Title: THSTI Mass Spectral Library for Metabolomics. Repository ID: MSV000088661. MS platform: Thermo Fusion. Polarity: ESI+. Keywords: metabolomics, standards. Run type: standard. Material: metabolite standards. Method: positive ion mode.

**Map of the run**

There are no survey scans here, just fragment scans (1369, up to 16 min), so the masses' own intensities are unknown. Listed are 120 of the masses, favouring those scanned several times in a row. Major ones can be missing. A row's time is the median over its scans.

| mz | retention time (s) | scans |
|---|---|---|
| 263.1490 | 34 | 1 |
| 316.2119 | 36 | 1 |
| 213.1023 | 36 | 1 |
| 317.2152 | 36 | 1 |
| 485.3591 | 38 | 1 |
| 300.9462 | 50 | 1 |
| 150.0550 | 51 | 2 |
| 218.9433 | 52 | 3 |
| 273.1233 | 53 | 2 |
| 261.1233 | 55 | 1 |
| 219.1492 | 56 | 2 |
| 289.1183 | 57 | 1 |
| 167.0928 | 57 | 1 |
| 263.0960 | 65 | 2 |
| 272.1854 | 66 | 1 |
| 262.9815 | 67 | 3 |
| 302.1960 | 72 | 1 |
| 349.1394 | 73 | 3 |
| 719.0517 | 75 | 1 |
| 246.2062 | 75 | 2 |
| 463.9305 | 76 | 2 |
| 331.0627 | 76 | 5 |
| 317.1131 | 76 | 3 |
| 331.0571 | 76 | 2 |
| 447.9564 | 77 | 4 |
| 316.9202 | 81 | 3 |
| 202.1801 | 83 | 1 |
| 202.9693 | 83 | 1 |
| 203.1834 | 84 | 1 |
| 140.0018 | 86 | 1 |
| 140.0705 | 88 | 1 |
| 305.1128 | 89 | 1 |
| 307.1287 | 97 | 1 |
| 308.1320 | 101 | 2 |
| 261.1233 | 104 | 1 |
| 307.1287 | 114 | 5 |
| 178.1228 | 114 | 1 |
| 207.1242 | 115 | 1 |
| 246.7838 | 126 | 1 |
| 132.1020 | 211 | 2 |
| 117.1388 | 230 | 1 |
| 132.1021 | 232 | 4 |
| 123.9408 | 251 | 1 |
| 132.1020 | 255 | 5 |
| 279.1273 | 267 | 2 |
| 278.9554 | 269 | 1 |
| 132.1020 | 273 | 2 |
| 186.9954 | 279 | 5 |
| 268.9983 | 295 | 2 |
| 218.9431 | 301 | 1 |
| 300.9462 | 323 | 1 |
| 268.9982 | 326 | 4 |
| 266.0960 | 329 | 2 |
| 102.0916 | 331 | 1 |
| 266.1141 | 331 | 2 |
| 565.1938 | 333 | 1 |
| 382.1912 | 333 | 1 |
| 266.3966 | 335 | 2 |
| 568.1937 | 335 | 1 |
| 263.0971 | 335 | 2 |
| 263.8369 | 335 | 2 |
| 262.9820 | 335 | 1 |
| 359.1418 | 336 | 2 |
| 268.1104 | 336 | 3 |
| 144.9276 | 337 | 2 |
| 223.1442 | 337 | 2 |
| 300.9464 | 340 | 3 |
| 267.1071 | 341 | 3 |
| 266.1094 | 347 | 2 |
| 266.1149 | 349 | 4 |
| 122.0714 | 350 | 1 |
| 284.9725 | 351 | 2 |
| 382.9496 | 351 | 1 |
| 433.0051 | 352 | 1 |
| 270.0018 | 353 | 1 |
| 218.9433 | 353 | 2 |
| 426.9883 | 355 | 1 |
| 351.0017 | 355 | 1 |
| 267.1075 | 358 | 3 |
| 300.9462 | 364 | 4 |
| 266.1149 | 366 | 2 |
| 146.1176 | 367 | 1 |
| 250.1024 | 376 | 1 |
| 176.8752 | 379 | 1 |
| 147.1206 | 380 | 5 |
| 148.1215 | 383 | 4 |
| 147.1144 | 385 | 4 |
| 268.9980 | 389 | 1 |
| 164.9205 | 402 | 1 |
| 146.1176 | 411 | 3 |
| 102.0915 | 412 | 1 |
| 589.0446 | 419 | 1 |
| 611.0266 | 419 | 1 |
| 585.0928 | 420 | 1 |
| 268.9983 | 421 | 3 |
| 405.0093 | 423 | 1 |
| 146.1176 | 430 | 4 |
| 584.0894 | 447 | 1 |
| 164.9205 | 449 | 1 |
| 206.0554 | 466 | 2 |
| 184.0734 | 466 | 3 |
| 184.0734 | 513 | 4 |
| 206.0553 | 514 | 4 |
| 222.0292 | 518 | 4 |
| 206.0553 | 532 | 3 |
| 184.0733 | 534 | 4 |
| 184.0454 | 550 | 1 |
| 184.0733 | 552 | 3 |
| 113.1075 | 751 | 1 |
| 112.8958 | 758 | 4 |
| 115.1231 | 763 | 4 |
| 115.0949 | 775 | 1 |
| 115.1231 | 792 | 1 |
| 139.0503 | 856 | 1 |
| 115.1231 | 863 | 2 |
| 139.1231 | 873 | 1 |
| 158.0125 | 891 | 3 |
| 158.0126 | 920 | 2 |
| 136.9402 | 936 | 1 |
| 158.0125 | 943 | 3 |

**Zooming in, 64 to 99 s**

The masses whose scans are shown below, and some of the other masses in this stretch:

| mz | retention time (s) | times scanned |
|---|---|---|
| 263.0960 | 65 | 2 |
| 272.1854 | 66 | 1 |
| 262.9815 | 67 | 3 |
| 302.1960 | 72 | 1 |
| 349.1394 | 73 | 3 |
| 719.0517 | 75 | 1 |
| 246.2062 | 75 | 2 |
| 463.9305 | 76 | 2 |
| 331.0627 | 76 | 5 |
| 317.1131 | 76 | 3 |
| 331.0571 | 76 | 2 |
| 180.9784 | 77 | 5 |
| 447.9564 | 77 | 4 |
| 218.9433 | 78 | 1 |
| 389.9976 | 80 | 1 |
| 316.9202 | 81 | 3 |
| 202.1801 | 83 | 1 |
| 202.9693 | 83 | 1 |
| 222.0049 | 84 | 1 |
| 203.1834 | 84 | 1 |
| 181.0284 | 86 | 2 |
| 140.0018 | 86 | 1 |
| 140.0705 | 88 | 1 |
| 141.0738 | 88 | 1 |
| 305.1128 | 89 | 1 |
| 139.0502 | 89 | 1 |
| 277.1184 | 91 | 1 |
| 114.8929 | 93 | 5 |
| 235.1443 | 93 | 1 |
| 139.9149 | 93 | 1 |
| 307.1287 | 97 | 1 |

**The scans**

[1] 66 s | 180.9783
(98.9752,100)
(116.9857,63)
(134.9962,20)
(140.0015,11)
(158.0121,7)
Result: Reads as inorganic or metal-containing ion.

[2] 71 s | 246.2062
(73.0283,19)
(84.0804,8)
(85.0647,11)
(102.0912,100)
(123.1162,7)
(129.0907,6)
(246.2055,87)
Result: Likely CC1(C)CC(OCCO)CC(C)(C)N1CCO (C13H27NO3, [M+H]+).
Ranked candidates for C13H27NO3 [M+H]+: CC1(C)CC(OCCO)CC(C)(C)N1CCO: 0.71; 1,3-bis(2-hydroxyethyl)-2,2,6,6-tetramethylpiperidin-4-ol, CC1(C)CC(O)C(CCO)C(C)(C)N1CCO: 0.03; none of these: 0.26
Annotated peaks: 73.0283 C3H5O2+ loss of C10H23NO; 84.0804 C5H10N+ tetrahydropyridinium (piperidine type); 85.0647 C5H9O+ loss of C8H19NO2; 102.0912 C5H12NO+ loss of C8H16O2; 123.1162 C9H15+; 129.0907 C7H13O2+ loss of C6H15NO; 246.2055 precursor

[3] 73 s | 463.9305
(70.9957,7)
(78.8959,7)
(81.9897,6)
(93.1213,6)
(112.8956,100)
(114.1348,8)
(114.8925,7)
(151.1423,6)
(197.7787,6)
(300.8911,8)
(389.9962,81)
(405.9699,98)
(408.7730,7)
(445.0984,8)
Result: Reads as inorganic or metal-containing ion.

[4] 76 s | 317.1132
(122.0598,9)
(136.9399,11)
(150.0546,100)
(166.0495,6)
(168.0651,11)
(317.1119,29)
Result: Candidate ion formulas, none certain: C16H17N2O5+, score 0.89. Top candidate: [M+H]+ of C16H16N2O5. Under C16H17N2O5+: assigned product ions: 168.0651 C8H10NO3+, 166.0495 C8H8NO3+, 150.0546 C8H8NO2+, 122.0598 C7H8NO+.

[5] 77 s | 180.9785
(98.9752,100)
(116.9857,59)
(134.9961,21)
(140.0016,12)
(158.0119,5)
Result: Reads as inorganic or metal-containing ion.

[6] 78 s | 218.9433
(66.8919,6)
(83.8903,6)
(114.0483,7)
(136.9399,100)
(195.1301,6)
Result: Reads as inorganic or metal-containing ion.

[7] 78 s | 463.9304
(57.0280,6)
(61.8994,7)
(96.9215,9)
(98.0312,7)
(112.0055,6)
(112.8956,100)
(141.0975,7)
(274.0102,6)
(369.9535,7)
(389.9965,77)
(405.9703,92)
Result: Reads as inorganic or metal-containing ion.

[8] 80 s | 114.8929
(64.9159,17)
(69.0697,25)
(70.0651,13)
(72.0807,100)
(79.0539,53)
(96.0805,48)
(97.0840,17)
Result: Unassigned.

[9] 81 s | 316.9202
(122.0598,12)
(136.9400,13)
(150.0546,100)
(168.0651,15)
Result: Unknown.

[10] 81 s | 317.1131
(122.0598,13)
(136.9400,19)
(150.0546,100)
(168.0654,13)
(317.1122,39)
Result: Candidate ion formulas, none certain: C16H17N2O5+, score 0.90. Top candidate: [M+H]+ of C16H16N2O5. Under C16H17N2O5+: assigned product ions: 168.0654 C8H10NO3+, 150.0546 C8H8NO2+, 122.0598 C7H8NO+.

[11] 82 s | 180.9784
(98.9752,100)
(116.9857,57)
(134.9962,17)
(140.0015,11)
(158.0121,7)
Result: Reads as inorganic or metal-containing ion.

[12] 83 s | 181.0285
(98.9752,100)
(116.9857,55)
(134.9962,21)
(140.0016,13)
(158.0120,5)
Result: Reads as calcium adduct ion (CaC6H9N2O2+).

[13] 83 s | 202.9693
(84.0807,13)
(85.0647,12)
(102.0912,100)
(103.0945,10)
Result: Not annotated.

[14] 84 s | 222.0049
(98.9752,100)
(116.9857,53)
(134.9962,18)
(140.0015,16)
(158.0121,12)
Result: Reads as calcium adduct ion (CaC6H9NO4Na+).

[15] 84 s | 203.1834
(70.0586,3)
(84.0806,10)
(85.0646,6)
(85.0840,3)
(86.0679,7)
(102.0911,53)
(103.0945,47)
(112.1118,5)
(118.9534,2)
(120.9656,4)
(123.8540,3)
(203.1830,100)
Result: Likely 4-Hydroxy-1-(2-hydroxyethyl)-2,2,6,6-tetramethylpiperidine, CC1(C)CC(O)CC(C)(C)N1CCO (C11H23NO2, [M+H]+). Class: Piperidines. What was isolated is the M+1 isotope of that ion.

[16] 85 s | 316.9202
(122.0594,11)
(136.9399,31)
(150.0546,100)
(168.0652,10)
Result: Not annotated.

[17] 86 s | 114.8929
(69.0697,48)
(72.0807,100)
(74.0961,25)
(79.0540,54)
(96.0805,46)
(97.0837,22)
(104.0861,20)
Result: Not annotated.

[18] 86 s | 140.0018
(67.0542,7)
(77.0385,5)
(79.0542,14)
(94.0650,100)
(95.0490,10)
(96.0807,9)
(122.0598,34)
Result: Unassigned.

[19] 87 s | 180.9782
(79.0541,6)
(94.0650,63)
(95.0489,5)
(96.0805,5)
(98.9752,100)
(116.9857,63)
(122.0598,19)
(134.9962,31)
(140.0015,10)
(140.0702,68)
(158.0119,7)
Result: Reads as inorganic or metal-containing ion.

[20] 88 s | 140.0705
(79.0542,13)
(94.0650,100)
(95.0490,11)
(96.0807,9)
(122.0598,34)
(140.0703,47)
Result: The ion is C7H10NO2+.
Annotated peaks: 79.0542 C6H7+ loss of CH3NO2; 94.0650 C6H8N+ loss of CH2O2; 95.0490 C6H7O+ loss of CH3NO; 96.0807 C6H10N+ loss of CO2; 122.0598 C7H8NO+ loss of H2O; 140.0703 precursor

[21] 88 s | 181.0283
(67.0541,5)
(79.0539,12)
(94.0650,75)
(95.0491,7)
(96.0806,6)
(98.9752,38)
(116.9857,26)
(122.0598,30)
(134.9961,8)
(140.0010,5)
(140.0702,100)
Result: Reads as calcium adduct ion (CaC6H9N2O2+). A better scan would help confirm this.

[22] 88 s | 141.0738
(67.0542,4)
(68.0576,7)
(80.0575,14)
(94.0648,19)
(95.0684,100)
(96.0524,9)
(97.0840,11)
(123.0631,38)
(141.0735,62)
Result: The ion is C7H10NO2+. What was isolated is the M+1 isotope of that ion.

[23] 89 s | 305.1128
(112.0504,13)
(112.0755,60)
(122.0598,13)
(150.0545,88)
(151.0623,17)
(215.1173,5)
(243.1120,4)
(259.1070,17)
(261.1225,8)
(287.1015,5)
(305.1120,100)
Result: Ion formula probably C15H17N2O5+.
Ranked candidates for C15H16N2O5 [M+H]+: O=C1COc2cc(C(=O)NC3CCC(C(=O)O)C3)ccc2N1: 0.06; O=C1COc2ccc(C(=O)NC3CCC(C(=O)O)C3)cc2N1: 0.04; none of these: 0.90
Annotated peaks: 112.0755 C6H10NO+ loss of C9H7NO4; 122.0598 C7H8NO+ loss of C8H9NO4; 150.0545 C8H8NO2+ loss of C7H9NO3; 151.0623 C8H9NO2+•; 215.1173 C13H15N2O+ loss of C2H2O4; 243.1120 C14H15N2O2+ loss of CH2O3; 259.1070 C14H15N2O3+ loss of CH2O2; 305.1120 precursor

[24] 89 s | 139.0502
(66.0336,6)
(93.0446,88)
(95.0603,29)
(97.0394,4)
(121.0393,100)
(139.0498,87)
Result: Likely Urocanic acid, O=C(O)C=Cc1cnc[nH]1 (C6H6N2O2, [M+H]+).
Ranked candidates for C6H6N2O2 [M+H]+: Urocanic acid, O=C(O)C=Cc1cnc[nH]1: 0.80; none of these: 0.20
Annotated peaks: 66.0336 C4H4N+ loss of C2H3NO2; 93.0446 C5H5N2+ loss of CH2O2; 95.0603 C5H7N2+ loss of CO2; 97.0394 C4H5N2O+ loss of C2H2O; 121.0393 C6H5N2O+ loss of H2O; 139.0498 precursor

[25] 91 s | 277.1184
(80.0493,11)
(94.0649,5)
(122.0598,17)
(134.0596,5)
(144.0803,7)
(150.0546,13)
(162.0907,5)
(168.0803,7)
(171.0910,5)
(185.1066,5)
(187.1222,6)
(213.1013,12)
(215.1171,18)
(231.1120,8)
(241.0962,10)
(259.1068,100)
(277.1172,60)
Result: Ion C14H17N2O4+, likely [M+H]+ of C14H16N2O4; structure open.

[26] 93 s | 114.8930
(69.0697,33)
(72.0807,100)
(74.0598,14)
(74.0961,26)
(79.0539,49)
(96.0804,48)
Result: Unknown.

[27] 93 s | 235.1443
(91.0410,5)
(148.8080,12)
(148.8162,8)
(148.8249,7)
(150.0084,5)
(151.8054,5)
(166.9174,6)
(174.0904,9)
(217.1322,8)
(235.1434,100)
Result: Ion formula probably C13H19N2O2+. This ion alone may not settle the call.

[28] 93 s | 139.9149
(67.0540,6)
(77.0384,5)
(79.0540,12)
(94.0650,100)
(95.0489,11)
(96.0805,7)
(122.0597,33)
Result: Unknown.

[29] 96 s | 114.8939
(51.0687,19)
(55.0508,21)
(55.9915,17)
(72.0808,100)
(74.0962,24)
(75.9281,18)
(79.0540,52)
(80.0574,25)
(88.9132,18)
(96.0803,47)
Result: No confident match or formula.

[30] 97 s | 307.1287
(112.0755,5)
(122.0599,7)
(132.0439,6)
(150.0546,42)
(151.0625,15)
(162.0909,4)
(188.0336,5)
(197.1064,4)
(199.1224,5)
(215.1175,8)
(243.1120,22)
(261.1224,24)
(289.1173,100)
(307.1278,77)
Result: Ion C15H19N2O5+, likely [M+H]+ of C15H18N2O5; structure open.

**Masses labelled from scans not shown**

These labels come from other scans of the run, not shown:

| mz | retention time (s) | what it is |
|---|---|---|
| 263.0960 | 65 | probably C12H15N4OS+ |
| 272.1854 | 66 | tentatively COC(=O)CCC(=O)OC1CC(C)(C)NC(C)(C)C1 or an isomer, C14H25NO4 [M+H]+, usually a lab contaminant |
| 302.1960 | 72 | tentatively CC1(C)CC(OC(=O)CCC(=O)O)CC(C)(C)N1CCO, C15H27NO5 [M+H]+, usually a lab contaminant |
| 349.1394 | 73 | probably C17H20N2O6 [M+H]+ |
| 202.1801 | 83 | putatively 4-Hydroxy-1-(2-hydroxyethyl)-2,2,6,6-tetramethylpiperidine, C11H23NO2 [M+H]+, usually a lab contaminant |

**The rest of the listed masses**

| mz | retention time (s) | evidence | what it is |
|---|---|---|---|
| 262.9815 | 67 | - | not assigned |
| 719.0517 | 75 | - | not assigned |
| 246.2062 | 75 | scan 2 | likely CC1(C)CC(OCCO)CC(C)(C)N1CCO, C13H27NO3 [M+H]+, usually a lab contaminant |
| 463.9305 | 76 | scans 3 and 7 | probably an inorganic or metal-containing ion |
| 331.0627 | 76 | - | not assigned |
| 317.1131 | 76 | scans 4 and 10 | not assigned |
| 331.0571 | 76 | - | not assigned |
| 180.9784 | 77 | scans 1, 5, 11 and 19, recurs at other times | probably an inorganic or metal-containing ion (perhaps background, or a peak's tail) |
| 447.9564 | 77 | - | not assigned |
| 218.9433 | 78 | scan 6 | probably an inorganic or metal-containing ion |
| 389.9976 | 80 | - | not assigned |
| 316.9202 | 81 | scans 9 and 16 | not assigned |
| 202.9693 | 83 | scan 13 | not assigned |
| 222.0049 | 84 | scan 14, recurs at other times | probably a calcium adduct ion (perhaps background, or a peak's tail) |
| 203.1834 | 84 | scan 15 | perhaps an isotope peak of C11H24NO2+ |
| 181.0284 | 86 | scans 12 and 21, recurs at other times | probably a calcium adduct ion (perhaps background, or a peak's tail) |
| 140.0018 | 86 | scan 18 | not assigned |
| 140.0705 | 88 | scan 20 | C7H10NO2+ |
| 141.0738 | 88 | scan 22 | perhaps an isotope peak of C7H10NO2+ |
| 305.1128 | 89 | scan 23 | tentatively C15H17N2O5+ |
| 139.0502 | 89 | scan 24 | likely Urocanic acid, C6H6N2O2 [M+H]+ |
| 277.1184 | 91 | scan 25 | probably C14H16N2O4 [M+H]+ |
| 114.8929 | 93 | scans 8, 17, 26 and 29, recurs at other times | not assigned (perhaps background, or a peak's tail) |
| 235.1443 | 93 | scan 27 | tentatively C13H19N2O2+ |
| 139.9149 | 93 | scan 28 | not assigned |
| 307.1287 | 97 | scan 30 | probably C15H18N2O5 [M+H]+ |